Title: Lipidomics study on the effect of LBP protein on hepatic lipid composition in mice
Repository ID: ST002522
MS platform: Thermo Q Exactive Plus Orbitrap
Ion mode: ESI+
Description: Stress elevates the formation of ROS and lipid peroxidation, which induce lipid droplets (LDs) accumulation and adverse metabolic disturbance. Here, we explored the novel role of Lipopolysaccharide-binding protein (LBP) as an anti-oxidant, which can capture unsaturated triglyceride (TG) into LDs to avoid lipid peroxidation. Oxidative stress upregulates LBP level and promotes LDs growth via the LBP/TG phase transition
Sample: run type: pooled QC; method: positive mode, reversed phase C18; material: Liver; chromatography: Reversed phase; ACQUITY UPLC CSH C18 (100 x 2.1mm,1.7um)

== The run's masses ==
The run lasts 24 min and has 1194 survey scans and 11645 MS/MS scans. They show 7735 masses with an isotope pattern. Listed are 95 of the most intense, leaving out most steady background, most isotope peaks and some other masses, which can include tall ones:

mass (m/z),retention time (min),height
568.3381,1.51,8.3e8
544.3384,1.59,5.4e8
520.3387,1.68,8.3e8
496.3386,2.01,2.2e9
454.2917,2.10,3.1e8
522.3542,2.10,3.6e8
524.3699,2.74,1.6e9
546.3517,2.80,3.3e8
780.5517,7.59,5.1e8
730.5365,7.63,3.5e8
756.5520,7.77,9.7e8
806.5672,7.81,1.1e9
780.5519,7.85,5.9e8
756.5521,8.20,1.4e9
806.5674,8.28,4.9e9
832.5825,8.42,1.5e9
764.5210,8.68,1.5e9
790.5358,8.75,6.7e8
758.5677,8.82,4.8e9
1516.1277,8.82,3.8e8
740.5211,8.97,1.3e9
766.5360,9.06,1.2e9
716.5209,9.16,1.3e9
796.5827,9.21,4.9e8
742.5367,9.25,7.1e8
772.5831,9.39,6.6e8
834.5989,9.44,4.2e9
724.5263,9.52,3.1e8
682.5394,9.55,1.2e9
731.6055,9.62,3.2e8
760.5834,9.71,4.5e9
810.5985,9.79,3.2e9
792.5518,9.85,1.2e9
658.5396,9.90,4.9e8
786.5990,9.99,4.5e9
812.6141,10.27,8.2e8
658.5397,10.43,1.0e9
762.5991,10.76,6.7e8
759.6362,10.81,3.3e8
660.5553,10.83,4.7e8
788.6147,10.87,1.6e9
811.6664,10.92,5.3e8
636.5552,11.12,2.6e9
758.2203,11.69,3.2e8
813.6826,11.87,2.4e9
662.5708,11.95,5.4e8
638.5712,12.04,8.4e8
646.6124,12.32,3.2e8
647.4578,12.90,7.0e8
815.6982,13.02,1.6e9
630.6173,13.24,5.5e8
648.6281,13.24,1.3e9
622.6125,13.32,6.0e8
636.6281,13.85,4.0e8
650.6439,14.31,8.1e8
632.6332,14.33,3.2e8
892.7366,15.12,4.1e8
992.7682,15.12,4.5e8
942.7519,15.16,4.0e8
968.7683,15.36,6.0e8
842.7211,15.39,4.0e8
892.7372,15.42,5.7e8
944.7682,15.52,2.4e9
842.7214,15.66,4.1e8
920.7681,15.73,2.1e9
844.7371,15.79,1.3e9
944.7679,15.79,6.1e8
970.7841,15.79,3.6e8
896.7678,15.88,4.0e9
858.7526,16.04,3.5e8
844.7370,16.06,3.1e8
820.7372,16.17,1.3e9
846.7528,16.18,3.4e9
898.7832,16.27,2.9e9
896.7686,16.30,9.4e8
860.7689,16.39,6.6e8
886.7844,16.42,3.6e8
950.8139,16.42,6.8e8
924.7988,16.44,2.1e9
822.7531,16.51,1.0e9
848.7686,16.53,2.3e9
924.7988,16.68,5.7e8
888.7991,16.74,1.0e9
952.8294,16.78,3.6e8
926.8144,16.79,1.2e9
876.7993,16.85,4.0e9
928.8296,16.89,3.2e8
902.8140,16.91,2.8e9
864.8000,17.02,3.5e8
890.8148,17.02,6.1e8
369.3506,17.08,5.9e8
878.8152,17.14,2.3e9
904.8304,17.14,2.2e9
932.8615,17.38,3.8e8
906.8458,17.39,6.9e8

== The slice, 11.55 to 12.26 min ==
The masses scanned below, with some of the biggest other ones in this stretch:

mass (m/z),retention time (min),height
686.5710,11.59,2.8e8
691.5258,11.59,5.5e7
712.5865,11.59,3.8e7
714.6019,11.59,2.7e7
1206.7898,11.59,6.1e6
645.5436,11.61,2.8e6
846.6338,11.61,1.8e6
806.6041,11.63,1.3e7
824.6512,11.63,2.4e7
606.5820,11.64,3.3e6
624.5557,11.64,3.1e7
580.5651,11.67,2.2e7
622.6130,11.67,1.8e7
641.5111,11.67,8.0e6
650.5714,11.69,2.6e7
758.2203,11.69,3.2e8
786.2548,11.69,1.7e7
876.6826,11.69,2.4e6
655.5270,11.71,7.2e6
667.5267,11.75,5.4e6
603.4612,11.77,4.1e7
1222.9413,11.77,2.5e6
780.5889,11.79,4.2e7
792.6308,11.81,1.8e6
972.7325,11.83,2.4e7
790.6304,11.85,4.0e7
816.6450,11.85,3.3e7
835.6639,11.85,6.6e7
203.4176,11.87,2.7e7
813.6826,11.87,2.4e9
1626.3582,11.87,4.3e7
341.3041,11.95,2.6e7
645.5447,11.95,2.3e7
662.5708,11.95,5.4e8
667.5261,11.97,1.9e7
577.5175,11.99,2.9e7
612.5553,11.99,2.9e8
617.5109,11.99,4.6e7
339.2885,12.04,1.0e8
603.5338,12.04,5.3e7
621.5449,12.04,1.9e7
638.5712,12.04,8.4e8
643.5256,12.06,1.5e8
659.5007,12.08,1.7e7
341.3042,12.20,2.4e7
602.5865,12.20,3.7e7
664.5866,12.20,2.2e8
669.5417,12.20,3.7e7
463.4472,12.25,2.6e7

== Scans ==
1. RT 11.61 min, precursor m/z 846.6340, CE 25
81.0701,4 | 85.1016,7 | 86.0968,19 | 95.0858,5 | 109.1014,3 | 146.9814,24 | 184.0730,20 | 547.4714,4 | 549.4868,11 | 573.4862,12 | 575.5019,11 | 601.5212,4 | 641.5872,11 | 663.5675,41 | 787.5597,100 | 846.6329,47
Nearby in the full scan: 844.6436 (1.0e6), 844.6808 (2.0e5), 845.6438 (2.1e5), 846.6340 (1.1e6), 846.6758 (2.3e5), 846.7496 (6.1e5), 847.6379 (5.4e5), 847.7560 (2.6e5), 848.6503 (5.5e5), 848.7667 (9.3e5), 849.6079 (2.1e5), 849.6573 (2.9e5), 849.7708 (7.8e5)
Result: The ion is C50H89NO7P+. This scan alone may not settle the call. (p = 0.97).
Peaks:
- 81.0701 C6H9+
- 85.1016 C6H13+
- 86.0968 C5H12N+
- 95.0858 C7H11+
- 184.0730 C5H15NO4P+
- 547.4714 C35H63O4+
- 549.4868 C35H65O4+
- 573.4862 C37H65O4+
- 575.5019 C37H67O4+
- 641.5872 C43H77O3+
- 663.5675 C38H80O6P+ (C12H9NO lost)
- 846.6329 C50H89NO7P+ precursor

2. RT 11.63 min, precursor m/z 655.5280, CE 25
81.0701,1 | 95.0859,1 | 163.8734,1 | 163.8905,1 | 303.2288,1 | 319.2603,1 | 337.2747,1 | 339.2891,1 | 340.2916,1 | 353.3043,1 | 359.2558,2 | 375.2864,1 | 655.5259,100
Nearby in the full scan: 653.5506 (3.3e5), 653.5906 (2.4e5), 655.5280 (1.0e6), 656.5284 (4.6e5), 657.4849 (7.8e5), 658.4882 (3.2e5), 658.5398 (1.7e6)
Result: Tentative composition C40H72NaO5+.
Peaks:
- 81.0701 C6H9+
- 95.0859 C7H11+
- 303.2288 C18H32NaO2+
- 319.2603 C19H36NaO2+
- 337.2747 C21H37O3+
- 339.2891 C21H39O3+
- 359.2558 C21H36NaO3+
- 375.2864 C22H40NaO3+
- 655.5259 C40H72NaO5+ precursor

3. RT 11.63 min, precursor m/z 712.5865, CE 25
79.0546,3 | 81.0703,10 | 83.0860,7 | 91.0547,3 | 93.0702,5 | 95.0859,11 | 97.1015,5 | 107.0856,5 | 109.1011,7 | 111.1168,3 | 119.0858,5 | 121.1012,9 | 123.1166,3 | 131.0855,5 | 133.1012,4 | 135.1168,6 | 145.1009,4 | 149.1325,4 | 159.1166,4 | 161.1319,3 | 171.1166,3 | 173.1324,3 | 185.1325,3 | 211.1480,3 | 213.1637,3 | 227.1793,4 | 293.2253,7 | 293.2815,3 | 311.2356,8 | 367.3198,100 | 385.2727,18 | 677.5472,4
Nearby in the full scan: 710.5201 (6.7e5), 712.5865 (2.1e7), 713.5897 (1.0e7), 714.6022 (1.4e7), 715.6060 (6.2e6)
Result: Fragments are those of a diacylglycerol. Mass fits DG 20:1_22:6, C45H74O5, as [M+NH4]+.
Peaks:
- 81.0703 C6H9+
- 83.0860 C6H11+
- 93.0702 C7H9+
- 95.0859 C7H11+
- 97.1015 C7H13+
- 107.0856 C8H11+
- 109.1011 C8H13+
- 119.0858 C9H11+
- 121.1012 C9H13+
- 131.0855 C10H11+
- 133.1012 C10H13+
- 135.1168 C10H15+
- 145.1009 C11H13+
- 227.1793 C17H23+
- 367.3198 C23H43O3+
- 385.2727 C25H37O3+

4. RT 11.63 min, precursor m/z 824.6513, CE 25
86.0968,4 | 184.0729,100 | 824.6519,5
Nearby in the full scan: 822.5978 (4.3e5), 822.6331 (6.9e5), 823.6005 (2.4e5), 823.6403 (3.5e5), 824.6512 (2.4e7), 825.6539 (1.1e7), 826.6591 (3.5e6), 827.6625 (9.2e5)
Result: ether phosphatidylcholine; PC O-40:4; C48H90NO7P; [M+H]+.
Peaks:
- 86.0968 C5H12N+
- 184.0729 C5H15NO4P+
- 824.6519 C48H91NO7P+ precursor

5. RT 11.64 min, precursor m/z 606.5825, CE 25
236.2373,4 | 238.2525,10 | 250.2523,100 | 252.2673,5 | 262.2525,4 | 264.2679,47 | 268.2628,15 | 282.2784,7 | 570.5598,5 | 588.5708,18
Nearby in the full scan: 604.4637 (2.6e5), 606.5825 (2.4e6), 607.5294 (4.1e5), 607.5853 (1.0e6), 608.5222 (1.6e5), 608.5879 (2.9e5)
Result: [M+H]+ of Cer 39:2;O2, C39H75NO3 (rule-based lipid annotation).
Peaks:
- 236.2373 C16H30N+
- 238.2525 C16H32N+
- 250.2523 C17H32N+
- 262.2525 C18H32N+
- 264.2679 C18H34N+
- 268.2628 C17H34NO+
- 282.2784 C18H36NO+
- 570.5598 C39H72NO+ (2 H2O lost)
- 588.5708 C39H74NO2+ (H2O lost)

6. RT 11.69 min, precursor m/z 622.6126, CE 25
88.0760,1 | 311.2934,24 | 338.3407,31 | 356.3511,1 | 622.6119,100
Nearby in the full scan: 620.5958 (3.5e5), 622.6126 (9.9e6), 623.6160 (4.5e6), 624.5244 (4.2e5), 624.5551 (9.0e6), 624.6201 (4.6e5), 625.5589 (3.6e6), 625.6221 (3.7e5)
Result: The ion is C40H80NO3+.

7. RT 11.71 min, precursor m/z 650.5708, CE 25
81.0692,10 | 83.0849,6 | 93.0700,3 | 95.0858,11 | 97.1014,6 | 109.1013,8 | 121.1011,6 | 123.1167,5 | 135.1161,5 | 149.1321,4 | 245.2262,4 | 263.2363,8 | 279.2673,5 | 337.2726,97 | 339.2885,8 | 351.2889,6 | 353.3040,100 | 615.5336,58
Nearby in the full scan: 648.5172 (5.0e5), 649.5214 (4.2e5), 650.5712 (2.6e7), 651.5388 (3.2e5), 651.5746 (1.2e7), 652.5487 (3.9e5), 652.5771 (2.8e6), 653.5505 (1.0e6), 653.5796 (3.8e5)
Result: DG 18:2_19:1, C40H72O5, [M+NH4]+; diacylglycerol by its class-specific fragments.
Peaks:
- 81.0692 C6H9+
- 83.0849 C6H11+
- 95.0858 C7H11+
- 97.1014 C7H13+
- 109.1013 C8H13+
- 121.1011 C9H13+
- 123.1167 C9H15+
- 135.1161 C10H15+
- 245.2262 C18H29+
- 263.2363 C18H31O+
- 339.2885 C21H39O3+
- 351.2889 C22H39O3+
- 615.5336 C40H71O4+ (H2O + NH3 lost)

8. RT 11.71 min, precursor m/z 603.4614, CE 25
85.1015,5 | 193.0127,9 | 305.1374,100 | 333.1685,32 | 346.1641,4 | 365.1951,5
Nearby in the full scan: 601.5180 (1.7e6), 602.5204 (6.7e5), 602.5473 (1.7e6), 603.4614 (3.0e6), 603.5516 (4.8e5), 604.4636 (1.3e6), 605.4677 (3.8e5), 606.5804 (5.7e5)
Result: The ion is C37H63O6+.

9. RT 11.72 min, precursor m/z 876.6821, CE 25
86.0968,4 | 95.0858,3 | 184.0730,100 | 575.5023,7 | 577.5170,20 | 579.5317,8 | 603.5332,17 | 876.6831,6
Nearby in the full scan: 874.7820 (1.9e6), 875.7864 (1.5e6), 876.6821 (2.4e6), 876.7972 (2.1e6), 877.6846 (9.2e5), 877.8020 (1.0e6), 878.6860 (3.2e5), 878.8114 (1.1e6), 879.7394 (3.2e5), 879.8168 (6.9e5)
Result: [M+H]+ of PC O-44:6, C52H94NO7P (rule-based lipid annotation).
Peaks:
- 86.0968 C5H12N+
- 184.0730 C5H15NO4P+
- 575.5023 C37H67O4+
- 603.5332 C39H71O4+
- 876.6831 C52H95NO7P+ precursor

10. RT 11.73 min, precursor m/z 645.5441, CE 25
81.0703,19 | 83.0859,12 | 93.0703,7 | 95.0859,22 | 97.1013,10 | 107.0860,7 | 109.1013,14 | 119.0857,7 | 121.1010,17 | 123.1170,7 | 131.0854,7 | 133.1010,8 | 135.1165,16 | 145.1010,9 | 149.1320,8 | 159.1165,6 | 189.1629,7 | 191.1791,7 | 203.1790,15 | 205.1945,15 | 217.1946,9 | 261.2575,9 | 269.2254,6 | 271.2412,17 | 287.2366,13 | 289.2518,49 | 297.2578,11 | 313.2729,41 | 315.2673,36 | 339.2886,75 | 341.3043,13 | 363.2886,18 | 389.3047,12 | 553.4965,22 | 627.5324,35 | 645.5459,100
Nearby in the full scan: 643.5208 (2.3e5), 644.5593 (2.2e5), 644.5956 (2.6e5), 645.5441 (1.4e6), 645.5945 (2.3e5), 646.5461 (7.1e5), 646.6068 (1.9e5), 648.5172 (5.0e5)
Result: Ion C41H73O5+, likely [M+H]+ of C41H72O5; structure open. (p = 0.90).
Peaks:
- 81.0703 C6H9+
- 83.0859 C6H11+
- 93.0703 C7H9+
- 95.0859 C7H11+
- 97.1013 C7H13+
- 107.0860 C8H11+
- 109.1013 C8H13+
- 119.0857 C9H11+
- 121.1010 C9H13+
- 123.1170 C9H15+
- 131.0854 C10H11+
- 133.1010 C10H13+
- 135.1165 C10H15+
- 145.1010 C11H13+
- 149.1320 C11H17+
- 159.1165 C12H15+
- 191.1791 C14H23+
- 203.1790 C15H23+
- 205.1945 C15H25+
- 217.1946 C16H25+
- 261.2575 C19H33+
- 287.2366 C20H31O+
- 289.2518 C20H33O+
- 297.2578 C22H33+
- 313.2729 C19H37O3+
- 339.2886 C21H39O3+
- 341.3043 C21H41O3+
- 363.2886 C23H39O3+
- 389.3047 C25H41O3+
- 553.4965 C38H65O2+ (C3H8O3 lost)
- 645.5459 C41H73O5+ precursor

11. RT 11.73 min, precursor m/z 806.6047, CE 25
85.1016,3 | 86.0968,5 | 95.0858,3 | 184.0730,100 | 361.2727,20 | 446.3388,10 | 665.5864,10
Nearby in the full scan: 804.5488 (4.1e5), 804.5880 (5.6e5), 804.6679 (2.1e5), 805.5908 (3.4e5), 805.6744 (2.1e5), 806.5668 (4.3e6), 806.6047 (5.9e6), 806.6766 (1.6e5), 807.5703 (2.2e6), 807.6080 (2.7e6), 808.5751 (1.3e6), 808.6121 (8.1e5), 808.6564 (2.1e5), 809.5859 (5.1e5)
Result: Tentative composition C47H85NO7P+. (p = 0.89). Class: Glycerophospholipids.
Peaks:
- 86.0968 C5H12N+
- 184.0730 C5H15NO4P+
- 361.2727 C23H37O3+
- 446.3388 C24H49NO4P+

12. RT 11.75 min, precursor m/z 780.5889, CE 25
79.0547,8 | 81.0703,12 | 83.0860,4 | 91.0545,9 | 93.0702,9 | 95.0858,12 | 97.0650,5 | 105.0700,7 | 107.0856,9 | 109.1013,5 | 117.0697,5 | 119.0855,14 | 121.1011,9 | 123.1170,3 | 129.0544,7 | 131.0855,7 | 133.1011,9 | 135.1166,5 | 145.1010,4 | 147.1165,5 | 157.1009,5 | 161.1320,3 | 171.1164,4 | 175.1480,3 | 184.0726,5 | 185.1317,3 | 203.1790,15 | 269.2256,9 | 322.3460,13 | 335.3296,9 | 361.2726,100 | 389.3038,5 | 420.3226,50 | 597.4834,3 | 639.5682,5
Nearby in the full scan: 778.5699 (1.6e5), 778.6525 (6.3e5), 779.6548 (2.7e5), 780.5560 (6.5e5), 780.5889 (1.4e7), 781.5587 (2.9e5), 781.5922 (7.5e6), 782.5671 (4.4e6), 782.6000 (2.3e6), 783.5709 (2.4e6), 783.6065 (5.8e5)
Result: The ion is C45H83NO7P+. (p = 1.00).
Peaks:
- 79.0547 C6H7+
- 81.0703 C6H9+
- 91.0545 C7H7+
- 93.0702 C7H9+
- 95.0858 C7H11+
- 97.0650 C6H9O+
- 105.0700 C8H9+
- 107.0856 C8H11+
- 109.1013 C8H13+
- 117.0697 C9H9+
- 119.0855 C9H11+
- 121.1011 C9H13+
- 129.0544 C6H9O3+
- 131.0855 C10H11+
- 133.1011 C10H13+
- 135.1166 C10H15+
- 145.1010 C11H13+
- 147.1165 C11H15+
- 157.1009 C12H13+
- 171.1164 C13H15+
- 203.1790 C15H23+
- 322.3460 C22H44N+
- 420.3226 C22H47NO4P+

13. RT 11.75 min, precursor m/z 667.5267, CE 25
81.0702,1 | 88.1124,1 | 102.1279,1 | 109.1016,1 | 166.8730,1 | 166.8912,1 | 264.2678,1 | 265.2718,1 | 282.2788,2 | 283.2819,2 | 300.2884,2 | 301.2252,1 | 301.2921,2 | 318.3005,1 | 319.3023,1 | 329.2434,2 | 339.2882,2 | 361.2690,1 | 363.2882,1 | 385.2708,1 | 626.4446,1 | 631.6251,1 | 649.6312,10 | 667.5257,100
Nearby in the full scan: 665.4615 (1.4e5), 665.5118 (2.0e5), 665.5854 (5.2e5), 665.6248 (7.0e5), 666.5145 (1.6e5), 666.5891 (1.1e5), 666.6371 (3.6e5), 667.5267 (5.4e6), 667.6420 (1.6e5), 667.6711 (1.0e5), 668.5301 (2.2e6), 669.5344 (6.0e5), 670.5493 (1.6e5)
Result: Tentative composition C41H72NaO5+. This scan alone may not settle the call.

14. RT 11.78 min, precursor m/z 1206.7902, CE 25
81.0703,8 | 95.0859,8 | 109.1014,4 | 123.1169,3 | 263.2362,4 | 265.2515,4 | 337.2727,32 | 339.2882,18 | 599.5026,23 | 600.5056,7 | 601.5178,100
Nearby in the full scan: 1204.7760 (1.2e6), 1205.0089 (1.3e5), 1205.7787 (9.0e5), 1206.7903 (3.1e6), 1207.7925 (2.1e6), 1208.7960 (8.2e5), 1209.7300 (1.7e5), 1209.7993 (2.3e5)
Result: Tentative composition C63H118NO16P2+. Much of the strong signal is not assigned to this ion.

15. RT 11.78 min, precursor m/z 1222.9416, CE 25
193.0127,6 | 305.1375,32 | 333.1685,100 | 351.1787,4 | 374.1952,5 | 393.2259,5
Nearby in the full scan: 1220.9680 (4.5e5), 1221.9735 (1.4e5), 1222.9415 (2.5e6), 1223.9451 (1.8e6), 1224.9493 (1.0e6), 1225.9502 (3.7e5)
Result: The ion is C74H128NO12+. This ion alone may not settle the call.

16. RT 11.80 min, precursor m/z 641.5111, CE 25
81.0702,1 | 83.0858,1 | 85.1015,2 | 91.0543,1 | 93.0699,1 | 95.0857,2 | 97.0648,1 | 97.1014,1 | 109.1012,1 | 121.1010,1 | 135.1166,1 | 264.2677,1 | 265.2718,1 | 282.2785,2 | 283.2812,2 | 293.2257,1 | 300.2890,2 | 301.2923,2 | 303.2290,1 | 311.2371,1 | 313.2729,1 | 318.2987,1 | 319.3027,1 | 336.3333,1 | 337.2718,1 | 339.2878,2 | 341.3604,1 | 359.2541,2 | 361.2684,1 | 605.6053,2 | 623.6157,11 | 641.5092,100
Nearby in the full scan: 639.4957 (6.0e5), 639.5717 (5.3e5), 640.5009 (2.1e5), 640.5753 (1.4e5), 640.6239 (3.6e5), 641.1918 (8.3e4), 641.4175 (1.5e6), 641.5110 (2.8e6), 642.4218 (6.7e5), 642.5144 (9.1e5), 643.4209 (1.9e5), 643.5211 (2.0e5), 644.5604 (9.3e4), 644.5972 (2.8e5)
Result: The ion is C39H70NaO5+. This scan alone may not settle the call.

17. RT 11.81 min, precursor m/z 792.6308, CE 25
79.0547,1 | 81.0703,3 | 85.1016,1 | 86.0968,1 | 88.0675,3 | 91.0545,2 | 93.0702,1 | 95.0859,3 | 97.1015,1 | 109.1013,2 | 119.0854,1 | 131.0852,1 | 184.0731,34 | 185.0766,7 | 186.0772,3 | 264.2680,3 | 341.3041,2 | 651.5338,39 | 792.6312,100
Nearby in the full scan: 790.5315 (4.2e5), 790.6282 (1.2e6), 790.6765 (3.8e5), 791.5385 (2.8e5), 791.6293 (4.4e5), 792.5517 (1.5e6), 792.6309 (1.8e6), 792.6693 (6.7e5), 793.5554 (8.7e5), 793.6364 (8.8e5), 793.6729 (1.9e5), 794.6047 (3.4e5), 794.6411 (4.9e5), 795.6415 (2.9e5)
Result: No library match. No confident formula. Fragments with one fitting formula: 95.0859 C7H11+, 81.0703 C6H9+. The spectrum may be mixed.

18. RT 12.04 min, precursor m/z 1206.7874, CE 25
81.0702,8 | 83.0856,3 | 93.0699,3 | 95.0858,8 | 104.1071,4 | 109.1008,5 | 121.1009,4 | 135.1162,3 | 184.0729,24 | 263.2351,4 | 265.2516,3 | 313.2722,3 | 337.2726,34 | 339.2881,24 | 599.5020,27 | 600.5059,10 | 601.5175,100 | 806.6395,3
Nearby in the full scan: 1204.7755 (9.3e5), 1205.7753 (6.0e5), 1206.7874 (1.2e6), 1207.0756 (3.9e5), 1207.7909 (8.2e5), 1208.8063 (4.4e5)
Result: Tentative composition C63H118NO16P2+. Much of the strong signal is not assigned to this ion.

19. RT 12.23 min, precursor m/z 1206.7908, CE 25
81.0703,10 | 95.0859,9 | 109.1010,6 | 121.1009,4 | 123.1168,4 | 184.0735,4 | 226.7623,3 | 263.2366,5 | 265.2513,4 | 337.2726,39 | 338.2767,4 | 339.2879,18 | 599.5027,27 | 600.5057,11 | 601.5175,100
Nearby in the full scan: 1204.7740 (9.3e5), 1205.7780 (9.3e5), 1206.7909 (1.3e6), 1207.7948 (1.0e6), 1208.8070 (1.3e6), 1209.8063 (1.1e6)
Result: Tentative composition C63H118NO16P2+. Much of the strong signal is not assigned to this ion.

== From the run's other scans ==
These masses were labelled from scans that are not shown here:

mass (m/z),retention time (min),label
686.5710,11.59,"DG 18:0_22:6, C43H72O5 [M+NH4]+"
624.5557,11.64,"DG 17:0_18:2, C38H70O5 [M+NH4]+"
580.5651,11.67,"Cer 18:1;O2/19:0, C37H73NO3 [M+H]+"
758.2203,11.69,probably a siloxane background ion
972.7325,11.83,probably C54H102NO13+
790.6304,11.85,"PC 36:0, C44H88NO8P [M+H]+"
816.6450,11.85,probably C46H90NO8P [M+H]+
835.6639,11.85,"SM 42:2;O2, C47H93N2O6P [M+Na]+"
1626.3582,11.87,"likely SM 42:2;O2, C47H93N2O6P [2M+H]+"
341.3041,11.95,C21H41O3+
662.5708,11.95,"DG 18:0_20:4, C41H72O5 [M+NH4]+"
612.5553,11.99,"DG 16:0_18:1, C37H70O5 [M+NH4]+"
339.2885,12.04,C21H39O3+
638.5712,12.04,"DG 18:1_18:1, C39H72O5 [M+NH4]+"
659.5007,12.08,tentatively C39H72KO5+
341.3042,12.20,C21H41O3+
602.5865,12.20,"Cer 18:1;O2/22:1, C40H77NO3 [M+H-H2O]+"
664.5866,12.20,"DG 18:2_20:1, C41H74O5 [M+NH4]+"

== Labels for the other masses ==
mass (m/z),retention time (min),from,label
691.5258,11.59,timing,probably [M+Na]+ of the molecule that gives 686.5710 (DG 18:0_22:6)
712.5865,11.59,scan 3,"DG 20:1_22:6, C45H74O5 [M+NH4]+"
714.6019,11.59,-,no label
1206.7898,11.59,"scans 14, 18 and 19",tentatively C63H118NO16P2+ (the spectrum may be mixed)
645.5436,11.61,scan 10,probably C41H72O5 [M+H]+
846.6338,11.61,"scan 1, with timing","probably C50H89NO7P+, though it may just be [M+Na]+ of the molecule that gives 824.6512 (PC O-40:4)"
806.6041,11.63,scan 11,tentatively C47H85NO7P+
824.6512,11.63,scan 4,"PC O-40:4, C48H90NO7P [M+H]+"
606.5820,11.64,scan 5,"Cer 39:2;O2, C39H75NO3 [M+H]+"
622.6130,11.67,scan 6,probably C40H80NO3+
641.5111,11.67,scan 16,probably C39H70NaO5+
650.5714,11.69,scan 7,"DG 18:2_19:1, C40H72O5 [M+NH4]+"
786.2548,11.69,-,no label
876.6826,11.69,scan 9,"PC O-44:6, C52H94NO7P [M+H]+"
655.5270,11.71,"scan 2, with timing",probably [M+Na]+ of the molecule that gives 650.5714 (DG 18:2_19:1)
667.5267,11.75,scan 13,tentatively C41H72NaO5+
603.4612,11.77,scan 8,probably C37H63O6+
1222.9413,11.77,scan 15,probably C74H128NO12+
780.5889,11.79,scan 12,C45H83NO7P+
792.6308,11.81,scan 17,no label
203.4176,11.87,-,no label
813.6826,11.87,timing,probably [M+H]+ of the molecule that gives 835.6639 (SM 42:2;O2)
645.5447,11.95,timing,probably [M+H]+ of the molecule that gives 662.5708 (DG 18:0_20:4)
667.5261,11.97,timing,probably [M+Na]+ of the molecule that gives 662.5708 (DG 18:0_20:4)
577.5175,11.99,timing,probably [M+H-H2O]+ of the molecule that gives 612.5553 (DG 16:0_18:1)
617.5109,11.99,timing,probably [M+Na]+ of the molecule that gives 612.5553 (DG 16:0_18:1)
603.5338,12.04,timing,probably [M+H-H2O]+ of the molecule that gives 638.5712 (DG 18:1_18:1)
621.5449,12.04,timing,probably [M+H]+ of the molecule that gives 638.5712 (DG 18:1_18:1)
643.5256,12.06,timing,probably [M+Na]+ of the molecule that gives 638.5712 (DG 18:1_18:1)
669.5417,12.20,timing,probably [M+Na]+ of the molecule that gives 664.5866 (DG 18:2_20:1)
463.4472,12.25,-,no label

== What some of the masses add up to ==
- At 11.59 min, 2 masses probably come from one molecule, DG 18:0_22:6 (C43H72O5): 686.5710 [M+NH4]+ and 691.5258 [M+Na]+.
- At 11.69 min, 2 masses probably come from one molecule, DG 18:2_19:1 (C40H72O5): 650.5714 [M+NH4]+ and 655.5270 [M+Na]+.
- At 11.85 min, 2 masses probably come from one molecule, SM 42:2;O2 (C47H93N2O6P): 835.6639 [M+Na]+ and 813.6826 [M+H]+.
- At 11.95 min, 3 masses probably come from one molecule, DG 18:0_20:4 (C41H72O5): 662.5708 [M+NH4]+, 645.5447 [M+H]+ and 667.5261 [M+Na]+.
- At 11.99 min, 3 masses probably come from one molecule, DG 16:0_18:1 (C37H70O5): 612.5553 [M+NH4]+, 617.5109 [M+Na]+ and 577.5175 [M+H-H2O]+.
- At 12.04 min, 4 masses probably come from one molecule, DG 18:1_18:1 (C39H72O5): 638.5712 [M+NH4]+, 621.5449 [M+H]+, 643.5256 [M+Na]+ and 603.5338 [M+H-H2O]+.
- At 12.20 min, 2 masses probably come from one molecule, DG 18:2_20:1 (C41H74O5): 664.5866 [M+NH4]+ and 669.5417 [M+Na]+.